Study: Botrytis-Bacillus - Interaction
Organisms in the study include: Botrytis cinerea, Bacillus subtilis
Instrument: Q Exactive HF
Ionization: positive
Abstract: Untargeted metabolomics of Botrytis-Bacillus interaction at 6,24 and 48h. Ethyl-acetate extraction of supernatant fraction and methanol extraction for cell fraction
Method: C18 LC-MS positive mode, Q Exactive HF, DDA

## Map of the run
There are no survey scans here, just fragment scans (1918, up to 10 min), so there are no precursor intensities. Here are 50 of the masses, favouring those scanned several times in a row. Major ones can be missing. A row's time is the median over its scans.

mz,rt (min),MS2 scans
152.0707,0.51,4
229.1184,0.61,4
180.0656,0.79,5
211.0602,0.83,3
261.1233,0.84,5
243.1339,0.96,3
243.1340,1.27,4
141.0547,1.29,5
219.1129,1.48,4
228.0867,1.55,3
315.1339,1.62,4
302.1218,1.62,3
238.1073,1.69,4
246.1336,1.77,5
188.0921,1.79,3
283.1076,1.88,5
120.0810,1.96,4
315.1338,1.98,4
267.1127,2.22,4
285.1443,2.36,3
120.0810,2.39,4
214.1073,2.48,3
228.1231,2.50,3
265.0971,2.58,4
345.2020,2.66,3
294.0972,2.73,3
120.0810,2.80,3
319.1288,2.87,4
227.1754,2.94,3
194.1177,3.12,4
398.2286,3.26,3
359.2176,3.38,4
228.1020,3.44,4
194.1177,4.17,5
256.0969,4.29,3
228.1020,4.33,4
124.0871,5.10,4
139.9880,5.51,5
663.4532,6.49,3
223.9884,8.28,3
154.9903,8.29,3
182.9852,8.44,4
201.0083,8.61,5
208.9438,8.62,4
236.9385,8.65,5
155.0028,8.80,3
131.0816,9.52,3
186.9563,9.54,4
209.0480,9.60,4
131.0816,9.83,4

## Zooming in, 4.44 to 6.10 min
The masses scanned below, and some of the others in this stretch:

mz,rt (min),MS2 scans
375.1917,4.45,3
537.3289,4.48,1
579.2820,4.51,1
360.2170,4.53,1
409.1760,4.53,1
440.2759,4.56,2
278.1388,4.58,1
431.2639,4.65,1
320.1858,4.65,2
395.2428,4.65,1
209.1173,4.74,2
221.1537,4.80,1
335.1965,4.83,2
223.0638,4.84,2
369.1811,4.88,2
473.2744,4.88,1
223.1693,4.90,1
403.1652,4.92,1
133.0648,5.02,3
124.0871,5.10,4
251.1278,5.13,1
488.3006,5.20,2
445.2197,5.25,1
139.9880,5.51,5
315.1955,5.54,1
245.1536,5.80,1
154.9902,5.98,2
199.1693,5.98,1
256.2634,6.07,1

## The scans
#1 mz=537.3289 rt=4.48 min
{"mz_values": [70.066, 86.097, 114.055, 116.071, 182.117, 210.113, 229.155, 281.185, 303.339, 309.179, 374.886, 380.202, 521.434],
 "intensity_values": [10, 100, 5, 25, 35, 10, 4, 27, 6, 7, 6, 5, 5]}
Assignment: C27H45N4O7+; most likely C27H44N4O7 as [M+H]+. No structure assigned. (p = 0.95).
Peak assignments:
- 70.066 = C4H8N+
- 86.097 = C5H12N+
- 114.055 = C5H8NO2+
- 116.071 = C5H10NO2+
- 182.117 = C8H14N4O+•
- 210.113 = C11H16NO3+
- 229.155 = C11H21N2O3+

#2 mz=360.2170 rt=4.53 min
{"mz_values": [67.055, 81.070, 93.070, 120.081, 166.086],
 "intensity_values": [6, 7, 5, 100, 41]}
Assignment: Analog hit: FA 10:1 amide of phenylalanine | [M+H]+ | delta +42.0106 | +C2H2O. Formula C21H29NO4, [M+H]+.
Peak assignments:
- 67.055 = C5H7+
- 81.070 = C6H9+
- 93.070 = C7H9+
- 120.081 = C8H10N+
- 166.086 = C9H12NO2+

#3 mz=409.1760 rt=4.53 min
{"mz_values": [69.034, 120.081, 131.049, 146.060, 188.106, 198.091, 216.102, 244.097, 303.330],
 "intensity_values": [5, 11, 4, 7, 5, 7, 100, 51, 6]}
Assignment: C23H25N2O5+; most likely C23H24N2O5 as [M+H]+. No structure assigned. (p = 0.76). Likely class: Carboxylic acids and derivatives.
Peak assignments:
- 69.034 = C4H5O+
- 120.081 = C8H10N+
- 131.049 = C9H7O+
- 146.060 = C9H8NO+
- 198.091 = C13H12NO+
- 216.102 = C13H14NO2+
- 244.097 = C14H14NO3+

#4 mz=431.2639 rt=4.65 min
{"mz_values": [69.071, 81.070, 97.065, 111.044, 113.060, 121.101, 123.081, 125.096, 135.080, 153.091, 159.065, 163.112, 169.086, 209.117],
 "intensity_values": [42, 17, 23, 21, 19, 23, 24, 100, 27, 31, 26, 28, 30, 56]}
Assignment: C22H39O8+; most likely C22H38O8 as [M+H]+. No structure assigned. (p = 0.98).
Peak assignments:
- 69.071 = C5H9+
- 81.070 = C6H9+
- 97.065 = C6H9O+
- 111.044 = C6H7O2+
- 113.060 = C6H9O2+
- 121.101 = C9H13+
- 123.081 = C8H11O+
- 125.096 = C8H13O+
- 135.080 = C9H11O+
- 153.091 = C9H13O2+
- 159.065 = C7H11O4+
- 163.112 = C11H15O+
- 169.086 = C9H13O3+
- 209.117 = C12H17O3+

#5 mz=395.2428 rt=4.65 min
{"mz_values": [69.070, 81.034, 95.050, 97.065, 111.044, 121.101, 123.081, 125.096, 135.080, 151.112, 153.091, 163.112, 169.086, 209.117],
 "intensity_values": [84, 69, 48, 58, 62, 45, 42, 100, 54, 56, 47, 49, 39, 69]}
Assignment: Elutes with scan 4, and together they fit one molecule, C22H38O8, as [M+H]+ there and [M+H-2H2O]+ here. So this ion is probably C22H35O6+.
Peak assignments:
- 69.070 = C5H9+
- 81.034 = C5H5O+
- 95.050 = C6H7O+
- 97.065 = C6H9O+
- 111.044 = C6H7O2+
- 121.101 = C9H13+
- 123.081 = C8H11O+
- 125.096 = C8H13O+
- 135.080 = C9H11O+
- 151.112 = C10H15O+
- 153.091 = C9H13O2+
- 163.112 = C11H15O+
- 169.086 = C9H13O3+
- 209.117 = C12H17O3+

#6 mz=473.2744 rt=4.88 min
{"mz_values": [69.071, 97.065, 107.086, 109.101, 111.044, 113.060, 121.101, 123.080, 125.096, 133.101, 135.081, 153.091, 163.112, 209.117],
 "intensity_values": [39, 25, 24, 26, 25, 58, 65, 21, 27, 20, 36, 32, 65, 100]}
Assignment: Composition C24H41O9+; not identified further. (p = 0.92).
Peak assignments:
- 69.071 = C5H9+
- 97.065 = C6H9O+
- 107.086 = C8H11+
- 109.101 = C8H13+
- 111.044 = C6H7O2+
- 113.060 = C6H9O2+
- 121.101 = C9H13+
- 123.080 = C8H11O+
- 125.096 = C8H13O+
- 133.101 = C10H13+
- 135.081 = C9H11O+
- 153.091 = C9H13O2+
- 163.112 = C11H15O+
- 209.117 = C12H17O3+

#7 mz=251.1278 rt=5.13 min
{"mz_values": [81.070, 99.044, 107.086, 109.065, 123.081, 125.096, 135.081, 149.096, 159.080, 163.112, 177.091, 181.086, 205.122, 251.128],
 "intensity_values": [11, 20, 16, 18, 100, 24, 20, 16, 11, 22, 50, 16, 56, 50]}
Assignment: C14H19O4+; most likely C14H18O4 as [M+H]+. No structure assigned. (p = 0.80).
Peak assignments:
- 81.070 = C6H9+
- 99.044 = C5H7O2+
- 107.086 = C8H11+
- 109.065 = C7H9O+
- 123.081 = C8H11O+
- 125.096 = C8H13O+
- 135.081 = C9H11O+
- 149.096 = C10H13O+
- 159.080 = C11H11O+
- 163.112 = C11H15O+
- 177.091 = C11H13O2+
- 181.086 = C10H13O3+
- 205.122 = C13H17O2+
- 251.128 = C14H19O4+ precursor

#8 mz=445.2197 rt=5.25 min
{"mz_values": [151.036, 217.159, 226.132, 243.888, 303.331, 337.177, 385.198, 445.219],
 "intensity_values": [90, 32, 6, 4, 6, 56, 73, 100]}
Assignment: C23H34NaO7+; most likely C23H34O7 as [M+Na]+. No structure assigned. (p = 0.93).
Peak assignments:
- 151.036 = C6H8NaO3+
- 217.159 = C15H21O+
- 337.177 = C20H26NaO3+
- 385.198 = C21H30NaO5+
- 445.219 = C23H34NaO7+ precursor

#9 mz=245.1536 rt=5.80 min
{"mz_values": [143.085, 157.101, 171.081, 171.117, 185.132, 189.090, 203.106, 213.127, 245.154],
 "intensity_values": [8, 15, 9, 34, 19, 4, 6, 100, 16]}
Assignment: Composition C16H21O2+; not identified further. (p = 0.99).
Peak assignments:
- 143.085 = C11H11+
- 157.101 = C12H13+
- 171.081 = C12H11O+
- 171.117 = C13H15+
- 185.132 = C14H17+
- 189.090 = C12H13O2+
- 203.106 = C13H15O2+
- 213.127 = C15H17O+
- 245.154 = C16H21O2+ precursor

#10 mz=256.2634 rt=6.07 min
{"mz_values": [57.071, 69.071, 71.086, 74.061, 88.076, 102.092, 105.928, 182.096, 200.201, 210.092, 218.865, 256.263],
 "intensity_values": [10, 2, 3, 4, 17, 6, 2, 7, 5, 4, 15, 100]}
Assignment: C16H34NO+; most likely C16H33NO as [M+H]+. No structure assigned. (p = 0.99).
Peak assignments:
- 57.071 = C4H9+
- 69.071 = C5H9+
- 71.086 = C5H11+
- 74.061 = C3H8NO+
- 88.076 = C4H10NO+
- 102.092 = C5H12NO+
- 200.201 = C12H26NO+
- 256.263 = C16H34NO+ precursor

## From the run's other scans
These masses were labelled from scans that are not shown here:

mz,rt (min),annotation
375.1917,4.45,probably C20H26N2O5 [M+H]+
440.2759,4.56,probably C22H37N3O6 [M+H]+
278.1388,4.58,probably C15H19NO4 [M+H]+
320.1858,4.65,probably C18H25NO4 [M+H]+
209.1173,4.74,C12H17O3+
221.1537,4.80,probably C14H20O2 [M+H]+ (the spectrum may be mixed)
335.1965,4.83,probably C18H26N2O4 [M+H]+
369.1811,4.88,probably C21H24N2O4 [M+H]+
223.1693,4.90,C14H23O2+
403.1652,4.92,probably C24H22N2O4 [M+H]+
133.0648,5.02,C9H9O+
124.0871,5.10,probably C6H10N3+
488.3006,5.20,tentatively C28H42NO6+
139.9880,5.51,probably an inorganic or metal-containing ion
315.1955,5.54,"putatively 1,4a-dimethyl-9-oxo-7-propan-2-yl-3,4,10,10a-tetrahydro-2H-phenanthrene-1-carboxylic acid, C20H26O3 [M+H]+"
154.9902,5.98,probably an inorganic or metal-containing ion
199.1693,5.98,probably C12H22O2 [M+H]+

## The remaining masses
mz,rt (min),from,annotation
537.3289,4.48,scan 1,probably C27H44N4O7 [M+H]+
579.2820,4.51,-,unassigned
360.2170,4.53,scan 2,probably C21H29NO4 [M+H]+
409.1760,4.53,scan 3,probably C23H24N2O5 [M+H]+
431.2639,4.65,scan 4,probably C22H38O8 [M+H]+
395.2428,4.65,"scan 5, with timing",probably [M+H-2H2O]+ of the molecule that gives 431.2639 (C22H38O8)
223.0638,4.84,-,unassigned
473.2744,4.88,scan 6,C24H41O9+
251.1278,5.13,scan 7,probably C14H18O4 [M+H]+
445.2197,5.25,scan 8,probably C23H34O7 [M+Na]+
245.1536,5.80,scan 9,C16H21O2+
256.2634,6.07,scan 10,probably C16H33NO [M+H]+

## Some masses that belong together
- At 4.65 min, 2 masses probably come from one molecule, C22H38O8: 431.2639 [M+H]+ and 395.2428 [M+H-2H2O]+.